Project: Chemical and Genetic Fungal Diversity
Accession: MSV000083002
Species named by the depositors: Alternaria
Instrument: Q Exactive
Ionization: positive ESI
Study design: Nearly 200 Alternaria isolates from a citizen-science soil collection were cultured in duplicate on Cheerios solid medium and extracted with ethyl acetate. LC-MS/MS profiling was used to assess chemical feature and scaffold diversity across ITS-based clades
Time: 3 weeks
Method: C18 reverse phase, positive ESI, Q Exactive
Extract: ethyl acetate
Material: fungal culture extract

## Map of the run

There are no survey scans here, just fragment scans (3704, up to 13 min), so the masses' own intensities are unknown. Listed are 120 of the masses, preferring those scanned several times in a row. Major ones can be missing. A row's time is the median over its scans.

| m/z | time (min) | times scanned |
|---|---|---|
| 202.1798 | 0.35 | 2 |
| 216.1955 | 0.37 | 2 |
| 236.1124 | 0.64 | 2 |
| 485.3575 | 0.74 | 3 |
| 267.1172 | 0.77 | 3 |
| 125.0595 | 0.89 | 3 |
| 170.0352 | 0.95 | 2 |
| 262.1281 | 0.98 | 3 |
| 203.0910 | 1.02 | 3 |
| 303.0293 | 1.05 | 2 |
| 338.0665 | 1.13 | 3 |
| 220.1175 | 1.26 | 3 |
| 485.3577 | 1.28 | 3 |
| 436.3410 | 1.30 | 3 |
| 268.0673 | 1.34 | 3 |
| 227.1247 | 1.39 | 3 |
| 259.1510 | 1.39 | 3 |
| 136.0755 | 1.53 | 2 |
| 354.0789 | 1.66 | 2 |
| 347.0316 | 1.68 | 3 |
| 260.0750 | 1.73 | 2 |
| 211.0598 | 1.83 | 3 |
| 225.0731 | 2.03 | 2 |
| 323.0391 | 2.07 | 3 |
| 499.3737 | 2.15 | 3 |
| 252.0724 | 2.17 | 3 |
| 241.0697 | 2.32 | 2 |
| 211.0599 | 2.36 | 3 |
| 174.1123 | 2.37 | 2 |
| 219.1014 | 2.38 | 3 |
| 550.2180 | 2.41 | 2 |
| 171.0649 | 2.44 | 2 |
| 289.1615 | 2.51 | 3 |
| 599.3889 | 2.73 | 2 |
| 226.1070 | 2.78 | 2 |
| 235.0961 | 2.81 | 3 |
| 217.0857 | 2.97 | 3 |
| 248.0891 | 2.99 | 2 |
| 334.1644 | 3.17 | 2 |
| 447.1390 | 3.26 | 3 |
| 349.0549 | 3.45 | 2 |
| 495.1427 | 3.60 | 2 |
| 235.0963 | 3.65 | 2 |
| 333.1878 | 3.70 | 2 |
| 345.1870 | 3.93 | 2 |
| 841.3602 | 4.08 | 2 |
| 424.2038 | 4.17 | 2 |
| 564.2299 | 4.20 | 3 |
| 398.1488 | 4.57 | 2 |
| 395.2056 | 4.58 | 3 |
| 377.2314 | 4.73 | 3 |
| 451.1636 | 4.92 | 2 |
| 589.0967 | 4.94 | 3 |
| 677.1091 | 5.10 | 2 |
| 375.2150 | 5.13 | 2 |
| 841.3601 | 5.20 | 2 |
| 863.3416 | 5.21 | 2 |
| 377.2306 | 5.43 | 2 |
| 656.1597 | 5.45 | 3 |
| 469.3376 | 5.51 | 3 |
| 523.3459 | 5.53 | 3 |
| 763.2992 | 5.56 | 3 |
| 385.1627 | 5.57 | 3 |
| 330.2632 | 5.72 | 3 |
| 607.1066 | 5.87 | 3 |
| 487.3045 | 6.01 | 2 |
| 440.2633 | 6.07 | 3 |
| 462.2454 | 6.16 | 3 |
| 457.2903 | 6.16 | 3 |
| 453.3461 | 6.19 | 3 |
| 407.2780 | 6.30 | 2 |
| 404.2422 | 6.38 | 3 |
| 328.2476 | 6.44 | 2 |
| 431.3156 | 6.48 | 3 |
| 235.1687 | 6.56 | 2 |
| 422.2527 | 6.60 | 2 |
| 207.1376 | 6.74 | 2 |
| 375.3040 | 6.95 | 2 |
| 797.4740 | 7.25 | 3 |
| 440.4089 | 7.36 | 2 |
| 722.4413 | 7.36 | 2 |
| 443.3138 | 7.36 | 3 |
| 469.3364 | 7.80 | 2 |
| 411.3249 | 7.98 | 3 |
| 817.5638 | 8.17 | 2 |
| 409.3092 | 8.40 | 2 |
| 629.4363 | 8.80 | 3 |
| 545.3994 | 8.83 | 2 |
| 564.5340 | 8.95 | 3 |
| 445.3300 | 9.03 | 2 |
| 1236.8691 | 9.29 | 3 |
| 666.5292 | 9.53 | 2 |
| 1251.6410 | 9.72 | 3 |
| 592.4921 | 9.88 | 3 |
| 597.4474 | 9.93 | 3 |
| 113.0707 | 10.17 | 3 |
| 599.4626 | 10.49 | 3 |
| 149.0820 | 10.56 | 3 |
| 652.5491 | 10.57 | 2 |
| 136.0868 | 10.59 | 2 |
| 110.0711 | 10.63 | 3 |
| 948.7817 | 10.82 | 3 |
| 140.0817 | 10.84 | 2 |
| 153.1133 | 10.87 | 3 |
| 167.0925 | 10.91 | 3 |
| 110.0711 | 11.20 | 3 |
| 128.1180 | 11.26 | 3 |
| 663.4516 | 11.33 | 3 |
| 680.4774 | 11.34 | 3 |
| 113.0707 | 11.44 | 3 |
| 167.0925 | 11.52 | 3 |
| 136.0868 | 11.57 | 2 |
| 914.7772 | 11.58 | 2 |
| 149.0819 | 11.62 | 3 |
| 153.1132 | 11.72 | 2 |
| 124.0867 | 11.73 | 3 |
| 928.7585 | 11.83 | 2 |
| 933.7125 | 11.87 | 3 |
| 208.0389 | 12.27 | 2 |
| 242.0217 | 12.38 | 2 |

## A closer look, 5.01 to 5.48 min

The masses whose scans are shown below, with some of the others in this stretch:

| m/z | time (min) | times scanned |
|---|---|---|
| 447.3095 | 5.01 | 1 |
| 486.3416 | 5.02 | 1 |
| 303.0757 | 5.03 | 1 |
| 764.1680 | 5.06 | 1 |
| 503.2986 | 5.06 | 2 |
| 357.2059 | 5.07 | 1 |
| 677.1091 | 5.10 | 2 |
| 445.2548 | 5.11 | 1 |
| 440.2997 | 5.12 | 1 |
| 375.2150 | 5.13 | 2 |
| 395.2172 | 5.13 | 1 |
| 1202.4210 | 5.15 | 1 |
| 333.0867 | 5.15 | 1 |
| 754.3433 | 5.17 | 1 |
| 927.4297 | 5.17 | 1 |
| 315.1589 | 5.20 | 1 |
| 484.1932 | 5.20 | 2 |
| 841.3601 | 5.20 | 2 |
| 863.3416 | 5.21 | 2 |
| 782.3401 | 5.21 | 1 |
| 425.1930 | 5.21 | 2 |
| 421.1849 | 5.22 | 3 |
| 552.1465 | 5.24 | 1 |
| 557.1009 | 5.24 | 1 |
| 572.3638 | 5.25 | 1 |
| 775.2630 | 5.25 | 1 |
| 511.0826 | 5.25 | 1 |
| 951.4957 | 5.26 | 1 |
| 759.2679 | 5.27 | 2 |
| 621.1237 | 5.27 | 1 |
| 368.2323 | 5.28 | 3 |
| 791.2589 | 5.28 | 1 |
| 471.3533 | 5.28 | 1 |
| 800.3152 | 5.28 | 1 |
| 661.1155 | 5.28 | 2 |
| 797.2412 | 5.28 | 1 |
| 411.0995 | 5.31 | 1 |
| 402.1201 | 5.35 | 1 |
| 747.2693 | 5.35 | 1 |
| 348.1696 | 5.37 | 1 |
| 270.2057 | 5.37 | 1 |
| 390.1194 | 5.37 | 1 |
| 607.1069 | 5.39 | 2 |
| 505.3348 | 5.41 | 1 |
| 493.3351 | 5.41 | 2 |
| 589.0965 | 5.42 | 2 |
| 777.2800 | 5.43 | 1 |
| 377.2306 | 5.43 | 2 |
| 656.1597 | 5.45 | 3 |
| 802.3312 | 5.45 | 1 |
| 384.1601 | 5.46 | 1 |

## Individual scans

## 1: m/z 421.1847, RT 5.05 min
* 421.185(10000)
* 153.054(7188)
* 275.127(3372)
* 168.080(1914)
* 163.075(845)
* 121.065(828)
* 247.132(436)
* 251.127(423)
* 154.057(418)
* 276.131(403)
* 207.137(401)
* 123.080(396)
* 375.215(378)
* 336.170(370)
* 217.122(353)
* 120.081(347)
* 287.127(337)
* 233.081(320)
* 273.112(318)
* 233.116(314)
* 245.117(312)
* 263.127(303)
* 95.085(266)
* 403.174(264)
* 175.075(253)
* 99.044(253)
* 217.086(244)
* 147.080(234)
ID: Ion C22H29O8+, likely [M+H]+ of C22H28O8; structure open.
Ranked candidates for C22H28O8 [M+H]+: Emerone A, Cc1oc(=O)c2c(c1C)OC1(C)C(O)C(=O)C3(O)C(C)(C)C(=O)CC3(O)C(C)C1C2 (0.14) | Aspertetranone C, Cc1oc(=O)c2c(c1C)OC1(C)C(C2)C(C)C2(O)CC(=O)C(C)(C)C(=O)C2(O)C1O (0.09) | something else (0.77)
Annotated peaks: 121.065 C8H9O+ | 123.080 C8H11O+ | 153.054 C8H9O3+ | 163.075 C10H11O2+ | 207.137 C13H19O2+ | 217.122 C14H17O2+ | 233.081 C13H13O4+ | 233.116 C14H17O3+ | 245.117 C15H17O3+ | 247.132 C15H19O3+ | 251.127 C14H19O4+ | 263.127 C15H19O4+ | 273.112 C16H17O4+ | 275.127 C16H19O4+ | 287.127 C17H19O4+ | 421.185 C22H29O8+ (precursor)

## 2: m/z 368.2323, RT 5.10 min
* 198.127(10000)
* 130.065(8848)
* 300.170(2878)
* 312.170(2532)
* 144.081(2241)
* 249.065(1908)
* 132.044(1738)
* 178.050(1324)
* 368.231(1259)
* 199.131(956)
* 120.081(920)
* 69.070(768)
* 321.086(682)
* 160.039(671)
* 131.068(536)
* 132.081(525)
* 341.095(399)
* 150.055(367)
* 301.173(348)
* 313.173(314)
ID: Ion C22H30N3O2+, likely [M+H]+ of C22H29N3O2; structure open.
Ranked candidates for C22H29N3O2 [M+H]+: CC(C)=CCC12CC3C(=O)NC(CC(C)C)C(=O)N3C1Nc1ccccc12 (0.11) | Brevicompanine B, C=CC(C)(C)C12CC3C(=O)NC(CC(C)C)C(=O)N3C1Nc1ccccc12 (0.07) | CC(C)=CCn1cc(CC2NC(=O)C(CC(C)C)NC2=O)c2ccccc21 (in silico) (0.05) | CC(C)=CCc1[nH]c2ccccc2c1CC1NC(=O)C(CC(C)C)NC1=O (0.05) | something else (0.72)
Annotated peaks: 69.070 C5H9+ | 120.081 C8H10N+ | 130.065 C9H8N+ | 132.044 C8H6NO+ | 132.081 C9H10N+ | 144.081 C10H10N+ | 160.039 C9H6NO2+ | 198.127 C14H16N+ | 300.170 C17H22N3O2+ (loss of C5H8) | 312.170 C18H22N3O2+ (loss of C4H8) | 368.231 C22H30N3O2+ (precursor)

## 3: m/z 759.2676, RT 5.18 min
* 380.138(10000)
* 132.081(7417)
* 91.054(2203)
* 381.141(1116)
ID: [2M+H]+ of C24H17N3O2; best candidate, uncertain: Benzomalvin B, CN1C(=O)c2ccccc2-n2c(nc3ccccc3c2=O)C1=Cc1ccccc1. Another ion of the same compound would help confirm this.
Annotated peaks: 91.054 C7H7+ | 132.081 C9H10N+ | 380.138 C24H18N3O2+

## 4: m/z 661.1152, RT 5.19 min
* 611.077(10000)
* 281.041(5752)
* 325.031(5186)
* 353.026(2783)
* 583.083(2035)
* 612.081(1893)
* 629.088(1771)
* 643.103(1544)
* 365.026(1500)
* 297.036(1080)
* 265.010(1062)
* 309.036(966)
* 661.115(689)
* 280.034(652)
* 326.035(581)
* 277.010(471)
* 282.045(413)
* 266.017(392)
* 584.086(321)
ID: Ion C31H26NaO15+, likely [M+Na]+ of C31H26O15; structure open.
Annotated peaks: 281.041 C14H10NaO5+ | 297.036 C14H10NaO6+ | 309.036 C15H10NaO6+ | 325.031 C15H10NaO7+ | 353.026 C16H10NaO8+ | 365.026 C17H10NaO8+ | 583.083 C29H20NaO12+ (loss of C2H6O3) | 629.088 C30H22NaO14+ (loss of CH4O) | 643.103 C31H24NaO14+ (loss of H2O) | 661.115 C31H26NaO15+ (precursor)

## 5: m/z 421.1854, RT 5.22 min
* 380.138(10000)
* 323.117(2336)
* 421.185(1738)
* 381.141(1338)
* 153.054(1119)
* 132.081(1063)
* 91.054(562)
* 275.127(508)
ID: Ion C22H29O8+, likely [M+H]+ of C22H28O8; structure open. Much of the strong signal is not assigned to this ion.

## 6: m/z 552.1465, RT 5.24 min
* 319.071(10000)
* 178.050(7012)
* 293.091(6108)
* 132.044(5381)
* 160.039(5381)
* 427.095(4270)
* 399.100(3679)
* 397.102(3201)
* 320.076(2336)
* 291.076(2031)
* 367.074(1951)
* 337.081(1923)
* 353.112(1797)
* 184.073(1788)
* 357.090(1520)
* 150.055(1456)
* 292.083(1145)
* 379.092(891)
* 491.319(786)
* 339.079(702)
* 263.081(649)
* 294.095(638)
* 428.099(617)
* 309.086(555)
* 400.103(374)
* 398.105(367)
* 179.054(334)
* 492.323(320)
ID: [M+NH4]+ of C24H26N2O8S2; a weak lead is LL-S 88beta, CSC12CC3=COC=CC(OC(C)=O)C3N1C(=O)C1(SC)CC3=COC=CC(OC(C)=O)C3N1C2=O or something close to it. Likely class: Carboxylic acids and derivatives.
Ranked candidates for C24H26N2O8S2 [M+NH4]+: LL-S 88beta, CSC12CC3=COC=CC(OC(C)=O)C3N1C(=O)C1(SC)CC3=COC=CC(OC(C)=O)C3N1C2=O (0.26) | CSC12CC3C(=O)C=CC(OC(C)=O)C3N1C(=O)C1(SC)CC3C(=O)C=CC(OC(C)=O)C3N1C2=O (0.06) | something else (0.68)
Annotated peaks: 132.044 C8H6NO+ | 150.055 C8H8NO2+ | 160.039 C9H6NO2+ | 178.050 C9H8NO3+ | 263.081 C16H11N2O2+ | 291.076 C17H11N2O3+ | 293.091 C17H13N2O3+ | 309.086 C17H13N2O4+ | 319.071 C12H17NO7S+• | 339.079 C18H15N2O3S+ | 357.090 C18H17N2O4S+ | 367.074 C19H15N2O4S+ | 379.092 C21H19N2OS2+ | 399.100 C20H19N2O5S+ | 427.095 C21H19N2O6S+

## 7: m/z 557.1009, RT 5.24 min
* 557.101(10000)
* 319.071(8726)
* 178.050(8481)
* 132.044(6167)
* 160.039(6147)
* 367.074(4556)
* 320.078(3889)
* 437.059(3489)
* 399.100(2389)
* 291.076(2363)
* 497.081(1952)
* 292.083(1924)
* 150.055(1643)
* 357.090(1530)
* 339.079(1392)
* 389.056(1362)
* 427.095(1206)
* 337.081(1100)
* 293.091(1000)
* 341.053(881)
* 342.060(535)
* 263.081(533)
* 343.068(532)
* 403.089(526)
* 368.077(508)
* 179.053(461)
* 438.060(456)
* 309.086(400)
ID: Appears at about the same time as scan 6, and the two masses fit one molecule, C24H26N2O8S2, as [M+NH4]+ there and [M+Na]+ here. [M+Na]+ of C24H26N2O8S2; a weak lead is LL-S 88beta, CSC12CC3=COC=CC(OC(C)=O)C3N1C(=O)C1(SC)CC3=COC=CC(OC(C)=O)C3N1C2=O or something close to it. Another ion of the same compound would help confirm this.
Annotated peaks: 132.044 C8H6NO+ | 150.055 C8H8NO2+ | 178.050 C9H8NO3+ | 291.076 C17H11N2O3+ | 292.083 C17H12N2O3+• | 293.091 C17H13N2O3+ | 309.086 C17H13N2O4+ | 319.071 C18H11N2O4+ | 343.068 C18H12N2NaO4+ | 389.056 C19H14N2NaO4S+ | 399.100 C20H19N2O5S+ | 437.059 C20H18N2NaO4S2+ | 497.081 C22H22N2NaO6S2+ (loss of C2H4O2) | 557.101 C24H26N2NaO8S2+ (precursor)

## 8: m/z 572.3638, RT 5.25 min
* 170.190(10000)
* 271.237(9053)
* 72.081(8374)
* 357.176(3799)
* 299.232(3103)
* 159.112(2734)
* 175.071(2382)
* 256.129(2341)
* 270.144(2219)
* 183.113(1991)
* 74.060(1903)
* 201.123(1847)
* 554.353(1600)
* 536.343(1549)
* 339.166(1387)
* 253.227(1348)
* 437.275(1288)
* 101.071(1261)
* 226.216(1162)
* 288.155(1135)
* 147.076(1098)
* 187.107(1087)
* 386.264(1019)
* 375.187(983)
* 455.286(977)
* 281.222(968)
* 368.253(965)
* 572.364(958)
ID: Ion C27H50N5O8+, likely [M+H]+ of C27H49N5O8; structure open.
Annotated peaks: 72.081 C4H10N+ | 74.060 C3H8NO+ | 101.071 C4H9N2O+ | 147.076 C5H11N2O3+ | 159.112 C7H15N2O2+ | 170.190 C11H24N+ | 175.071 C6H11N2O4+ | 183.113 C9H15N2O2+ | 187.107 C8H15N2O3+ | 201.123 C9H17N2O3+ | 226.216 C14H28NO+ | 253.227 C15H29N2O+ | 256.129 C11H18N3O4+ | 270.144 C12H20N3O4+ | 271.237 C15H31N2O2+ | 281.222 C16H29N2O2+ | 288.155 C12H22N3O5+ | 299.232 C16H31N2O3+ | 339.166 C15H23N4O5+ | 357.176 C15H25N4O6+ | 368.253 C19H34N3O4+ | 375.187 C15H27N4O7+ | 386.264 C19H36N3O5+ | 437.275 C22H37N4O5+ | 455.286 C22H39N4O6+ | 536.343 C27H46N5O6+ (loss of 2 H2O) | 554.353 C27H48N5O7+ (loss of H2O) | 572.364 C27H50N5O8+ (precursor)

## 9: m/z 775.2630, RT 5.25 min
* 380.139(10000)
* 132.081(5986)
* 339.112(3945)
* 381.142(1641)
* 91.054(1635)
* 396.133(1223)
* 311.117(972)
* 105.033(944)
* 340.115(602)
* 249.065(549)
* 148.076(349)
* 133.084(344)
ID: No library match. No formula scored well. By mass alone: 132.081 C9H10N+, 91.054 C7H7+. Possible markers: 91.054 (benzyl or tropylium).

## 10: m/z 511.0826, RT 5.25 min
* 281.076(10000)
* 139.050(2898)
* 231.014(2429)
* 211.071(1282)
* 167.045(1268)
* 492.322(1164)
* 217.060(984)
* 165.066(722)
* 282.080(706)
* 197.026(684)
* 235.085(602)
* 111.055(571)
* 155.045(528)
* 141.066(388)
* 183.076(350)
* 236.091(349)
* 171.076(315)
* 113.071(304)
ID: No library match. No formula scored well. By mass alone: 155.045 C6H7N2O3+, 139.050 C6H7N2O2+, 111.055 C5H7N2O+.

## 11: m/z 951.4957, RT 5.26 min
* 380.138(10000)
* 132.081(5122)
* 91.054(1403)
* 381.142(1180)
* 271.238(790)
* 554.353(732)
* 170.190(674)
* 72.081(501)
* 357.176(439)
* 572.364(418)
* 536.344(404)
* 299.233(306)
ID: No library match. No formula scored well. By mass alone: 170.190 C11H24N+, 132.081 C9H10N+, 91.054 C7H7+, 72.081 C4H10N+.

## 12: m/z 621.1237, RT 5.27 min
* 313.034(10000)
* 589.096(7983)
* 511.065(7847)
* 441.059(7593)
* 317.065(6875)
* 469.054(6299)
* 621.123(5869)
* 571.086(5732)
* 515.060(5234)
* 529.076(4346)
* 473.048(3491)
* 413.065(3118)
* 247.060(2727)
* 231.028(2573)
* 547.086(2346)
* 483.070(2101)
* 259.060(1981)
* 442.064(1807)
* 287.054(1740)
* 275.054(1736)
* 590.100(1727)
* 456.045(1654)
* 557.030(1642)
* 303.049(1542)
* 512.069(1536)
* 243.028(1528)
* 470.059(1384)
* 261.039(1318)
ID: Ion C31H25O14+, likely [M+H]+ of C31H24O14; structure open.
Annotated peaks: 231.028 C12H7O5+ | 243.028 C13H7O5+ | 247.060 C13H11O5+ | 259.060 C14H11O5+ | 261.039 C13H9O6+ | 275.054 C14H11O6+ | 287.054 C15H11O6+ | 303.049 C15H11O7+ | 313.034 C16H9O7+ | 317.065 C16H13O7+ | 413.065 C24H13O7+ | 441.059 C25H13O8+ | 473.048 C25H13O10+ | 483.070 C27H15O9+ | 511.065 C28H15O10+ | 515.060 C27H15O11+ | 529.076 C28H17O11+ (loss of C3H8O3) | 547.086 C28H19O12+ (loss of C3H6O2) | 571.086 C30H19O12+ | 589.096 C30H21O13+ (loss of CH4O) | 621.123 C31H25O14+ (precursor)

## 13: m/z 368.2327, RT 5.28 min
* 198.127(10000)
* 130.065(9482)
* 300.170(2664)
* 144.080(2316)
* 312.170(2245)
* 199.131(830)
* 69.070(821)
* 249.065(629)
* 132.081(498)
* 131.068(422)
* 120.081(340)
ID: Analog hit: Tryprostatin B | CC(C)=CCc1[nH]c2ccccc2c1CC1NC(=O)C2CCCN2C1=O | [M+H]+ | delta +16.0313 | +CH4. 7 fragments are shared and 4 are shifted. Likely C22H29N3O2, observed as [M+H]+. The formula is firmer than the structure.
Annotated peaks: 69.070 C5H9+ | 130.065 C9H8N+ | 198.127 C14H16N+ | 300.170 C17H22N3O2+ (loss of C5H8) | 312.170 C18H22N3O2+ (loss of C4H8)

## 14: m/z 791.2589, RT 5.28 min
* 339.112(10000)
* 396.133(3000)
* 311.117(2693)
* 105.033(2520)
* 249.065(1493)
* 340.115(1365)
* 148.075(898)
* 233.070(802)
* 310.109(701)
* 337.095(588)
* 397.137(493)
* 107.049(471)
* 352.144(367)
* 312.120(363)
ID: [2M+H]+ of C24H17N3O3, probably CN1C(=O)c2ccccc2-n2c(nc3ccccc3c2=O)C12OC2c1ccccc1. Another ion of the same compound would help confirm this.
Annotated peaks: 105.033 C7H5O+ benzoyl | 107.049 C7H7O+ | 148.075 C9H10NO+ | 233.070 C15H9N2O+ | 249.065 C15H9N2O2+ | 311.117 C21H15N2O+ | 339.112 C22H15N2O2+ | 396.133 C24H18N3O3+

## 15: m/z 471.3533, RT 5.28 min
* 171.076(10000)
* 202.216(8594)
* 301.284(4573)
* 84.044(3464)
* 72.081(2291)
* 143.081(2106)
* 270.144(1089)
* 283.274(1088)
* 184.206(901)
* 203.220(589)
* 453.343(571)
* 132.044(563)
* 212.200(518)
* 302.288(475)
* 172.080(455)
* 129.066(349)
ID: Tentative composition C24H47N4O5+. Another ion of the same compound would help confirm this.
Annotated peaks: 72.081 C4H10N+ | 84.044 C4H6NO+ | 132.044 C8H6NO+ | 143.081 C6H11N2O2+ | 171.076 C7H11N2O3+ | 184.206 C12H26N+ | 202.216 C12H28NO+ | 212.200 C13H26NO+ | 270.144 C12H20N3O4+ | 283.274 C17H35N2O+ | 301.284 C17H37N2O2+ | 453.343 C24H45N4O4+ (loss of H2O)

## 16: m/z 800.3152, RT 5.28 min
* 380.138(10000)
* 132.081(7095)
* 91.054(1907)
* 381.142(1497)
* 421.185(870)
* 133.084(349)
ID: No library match. No formula scored well. By mass alone: 132.081 C9H10N+, 91.054 C7H7+. Possible markers: 91.054 (benzyl or tropylium).

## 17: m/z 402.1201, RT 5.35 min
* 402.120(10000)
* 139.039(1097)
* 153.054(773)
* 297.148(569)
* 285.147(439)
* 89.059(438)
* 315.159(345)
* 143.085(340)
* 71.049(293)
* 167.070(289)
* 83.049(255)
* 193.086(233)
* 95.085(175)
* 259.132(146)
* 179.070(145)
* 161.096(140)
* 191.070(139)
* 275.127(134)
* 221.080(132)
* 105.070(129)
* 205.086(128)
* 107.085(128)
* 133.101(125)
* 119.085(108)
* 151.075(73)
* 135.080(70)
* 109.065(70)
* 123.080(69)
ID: Comes out with scan 3, and together they fit one molecule, C24H17N3O2, as [2M+H]+ there and [M+Na]+ here. [M+Na]+ of C24H17N3O2, probably Benzomalvin B, CN1C(=O)c2ccccc2-n2c(nc3ccccc3c2=O)C1=Cc1ccccc1. Another ion of the same compound would help confirm this.
Annotated peaks: 71.049 C4H7O+ | 83.049 C5H7O+ | 105.070 C8H9+ | 109.065 C7H9O+ | 139.039 C8H6NNa+• | 143.085 C11H11+ | 153.054 C9H8NNa+• | 167.070 C10H10NNa+• | 179.070 C11H10NNa+• | 191.070 C12H10NNa+• | 402.120 C24H17N3NaO2+ (precursor)

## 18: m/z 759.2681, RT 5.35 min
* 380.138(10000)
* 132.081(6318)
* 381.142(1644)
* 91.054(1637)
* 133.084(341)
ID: Elutes with scan 17, and the two masses fit one molecule, C24H17N3O2, as [M+Na]+ there and [2M+H]+ here. So this ion is probably C48H35N6O4+.
Annotated peaks: 91.054 C7H7+ | 132.081 C9H10N+ | 380.138 C24H18N3O2+

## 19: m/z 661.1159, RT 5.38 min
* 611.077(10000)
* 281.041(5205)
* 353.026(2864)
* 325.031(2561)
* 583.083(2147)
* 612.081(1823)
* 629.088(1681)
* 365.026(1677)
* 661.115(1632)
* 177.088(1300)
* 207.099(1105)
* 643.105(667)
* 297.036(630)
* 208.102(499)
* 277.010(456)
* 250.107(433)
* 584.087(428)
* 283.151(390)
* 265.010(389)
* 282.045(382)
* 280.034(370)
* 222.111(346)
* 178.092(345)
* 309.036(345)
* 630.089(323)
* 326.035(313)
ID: Ion C31H26NaO15+, likely [M+Na]+ of C31H26O15; structure open.
Annotated peaks: 177.088 C9H14NaO2+ | 281.041 C14H10NaO5+ | 297.036 C14H10NaO6+ | 325.031 C15H10NaO7+ | 353.026 C16H10NaO8+ | 365.026 C17H10NaO8+ | 583.083 C29H20NaO12+ (loss of C2H6O3) | 629.088 C30H22NaO14+ (loss of CH4O) | 643.105 C31H24NaO14+ (loss of H2O) | 661.115 C31H26NaO15+ (precursor)

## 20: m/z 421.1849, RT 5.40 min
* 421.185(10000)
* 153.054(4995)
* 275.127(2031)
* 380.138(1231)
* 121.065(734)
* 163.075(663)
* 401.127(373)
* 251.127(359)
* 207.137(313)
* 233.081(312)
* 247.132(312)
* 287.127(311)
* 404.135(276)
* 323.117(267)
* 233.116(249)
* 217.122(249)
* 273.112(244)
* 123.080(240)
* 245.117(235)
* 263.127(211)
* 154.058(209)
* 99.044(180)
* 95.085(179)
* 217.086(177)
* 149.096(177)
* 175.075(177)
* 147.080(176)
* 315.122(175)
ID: Ion C22H29O8+, likely [M+H]+ of C22H28O8; structure open.
Ranked candidates for C22H28O8 [M+H]+: Emerone A, Cc1oc(=O)c2c(c1C)OC1(C)C(O)C(=O)C3(O)C(C)(C)C(=O)CC3(O)C(C)C1C2 (0.14) | Aspertetranone C, Cc1oc(=O)c2c(c1C)OC1(C)C(C2)C(C)C2(O)CC(=O)C(C)(C)C(=O)C2(O)C1O (0.09) | something else (0.77)
Annotated peaks: 121.065 C8H9O+ | 123.080 C8H11O+ | 153.054 C8H9O3+ | 163.075 C10H11O2+ | 207.137 C13H19O2+ | 217.122 C14H17O2+ | 233.081 C13H13O4+ | 233.116 C14H17O3+ | 245.117 C15H17O3+ | 247.132 C15H19O3+ | 251.127 C14H19O4+ | 263.127 C15H19O4+ | 273.112 C16H17O4+ | 275.127 C16H19O4+ | 287.127 C17H19O4+ | 421.185 C22H29O8+ (precursor)

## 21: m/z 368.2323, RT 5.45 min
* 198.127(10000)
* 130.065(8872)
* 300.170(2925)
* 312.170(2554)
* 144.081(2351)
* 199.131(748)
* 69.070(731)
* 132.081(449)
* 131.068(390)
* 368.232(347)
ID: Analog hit: Tryprostatin B | CC(C)=CCc1[nH]c2ccccc2c1CC1NC(=O)C2CCCN2C1=O | [M+H]+ | delta +16.0313 | +CH4. (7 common, 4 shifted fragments) Likely C22H29N3O2, observed as [M+H]+. Treat the relationship as a lead only.
Annotated peaks: 69.070 C5H9+ | 130.065 C9H8N+ | 198.127 C14H16N+ | 300.170 C17H22N3O2+ (loss of C5H8) | 312.170 C18H22N3O2+ (loss of C4H8) | 368.232 C22H30N3O2+ (precursor)

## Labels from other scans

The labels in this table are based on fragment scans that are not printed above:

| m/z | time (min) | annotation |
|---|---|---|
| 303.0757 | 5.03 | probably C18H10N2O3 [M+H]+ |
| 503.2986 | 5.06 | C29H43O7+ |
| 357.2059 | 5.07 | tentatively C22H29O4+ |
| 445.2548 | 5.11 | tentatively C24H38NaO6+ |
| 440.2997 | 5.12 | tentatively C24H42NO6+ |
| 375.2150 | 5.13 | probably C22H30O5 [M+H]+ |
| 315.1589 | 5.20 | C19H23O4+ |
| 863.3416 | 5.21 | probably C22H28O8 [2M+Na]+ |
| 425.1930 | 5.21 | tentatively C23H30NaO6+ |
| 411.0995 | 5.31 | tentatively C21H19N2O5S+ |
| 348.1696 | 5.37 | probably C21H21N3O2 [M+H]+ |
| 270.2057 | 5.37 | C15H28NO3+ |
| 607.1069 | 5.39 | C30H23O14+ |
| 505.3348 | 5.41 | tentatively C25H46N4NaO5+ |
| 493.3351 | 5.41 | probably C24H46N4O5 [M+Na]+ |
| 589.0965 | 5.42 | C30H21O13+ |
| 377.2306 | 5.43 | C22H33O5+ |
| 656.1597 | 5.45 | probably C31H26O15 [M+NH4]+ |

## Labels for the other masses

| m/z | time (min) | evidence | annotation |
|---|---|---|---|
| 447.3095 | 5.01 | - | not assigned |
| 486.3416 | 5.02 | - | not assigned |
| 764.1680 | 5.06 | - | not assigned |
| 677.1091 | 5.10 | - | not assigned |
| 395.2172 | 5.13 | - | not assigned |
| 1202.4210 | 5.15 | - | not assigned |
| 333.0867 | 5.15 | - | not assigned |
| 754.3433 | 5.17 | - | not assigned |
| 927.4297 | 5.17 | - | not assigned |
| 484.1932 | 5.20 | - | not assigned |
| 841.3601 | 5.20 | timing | probably [2M+H]+ of the molecule that gives 863.3416 (C22H28O8) |
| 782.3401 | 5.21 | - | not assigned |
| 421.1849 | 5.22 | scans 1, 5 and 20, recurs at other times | probably C22H28O8 [M+H]+ (perhaps background, or a peak's tail) |
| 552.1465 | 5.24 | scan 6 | tentatively LL-S 88beta or an isomer, C24H26N2O8S2 [M+NH4]+ |
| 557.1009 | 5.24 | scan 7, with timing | probably [M+Na]+ of the molecule that gives 552.1465 (tentatively LL-S 88beta or an isomer) |
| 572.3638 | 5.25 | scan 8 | probably C27H49N5O8 [M+H]+ |
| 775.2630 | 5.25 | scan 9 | not assigned |
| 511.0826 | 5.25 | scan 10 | not assigned |
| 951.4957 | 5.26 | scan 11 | not assigned |
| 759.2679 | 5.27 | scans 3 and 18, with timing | probably [2M+H]+ of the molecule that gives 402.1201 (likely Benzomalvin B) |
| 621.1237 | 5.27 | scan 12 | probably C31H24O14 [M+H]+ |
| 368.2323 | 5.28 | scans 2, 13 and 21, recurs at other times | probably C22H29N3O2 [M+H]+ (perhaps background, or a peak's tail) |
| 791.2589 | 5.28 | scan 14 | likely CN1C(=O)c2ccccc2-n2c(nc3ccccc3c2=O)C12OC2c1ccccc1, C24H17N3O3 [2M+H]+ |
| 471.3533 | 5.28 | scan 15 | tentatively C24H47N4O5+ |
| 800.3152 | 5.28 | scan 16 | not assigned |
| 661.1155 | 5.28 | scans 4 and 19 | probably C31H26O15 [M+Na]+ |
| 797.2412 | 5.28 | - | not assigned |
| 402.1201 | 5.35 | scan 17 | likely Benzomalvin B, C24H17N3O2 [M+Na]+ |
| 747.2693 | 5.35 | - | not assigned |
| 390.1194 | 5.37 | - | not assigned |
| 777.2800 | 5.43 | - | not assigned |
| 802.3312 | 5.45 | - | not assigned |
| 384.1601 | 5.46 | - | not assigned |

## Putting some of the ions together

- At 5.21 min, 2 masses probably come from one molecule, C22H28O8: 863.3416 [2M+Na]+ and 841.3601 [2M+H]+.
- At 5.24 min, 2 masses probably come from one molecule, tentatively LL-S 88beta or an isomer (C24H26N2O8S2): 552.1465 [M+NH4]+ and 557.1009 [M+Na]+.
- At 5.35 min, 2 masses probably come from one molecule, likely Benzomalvin B (C24H17N3O2): 402.1201 [M+Na]+ and 759.2679 [2M+H]+.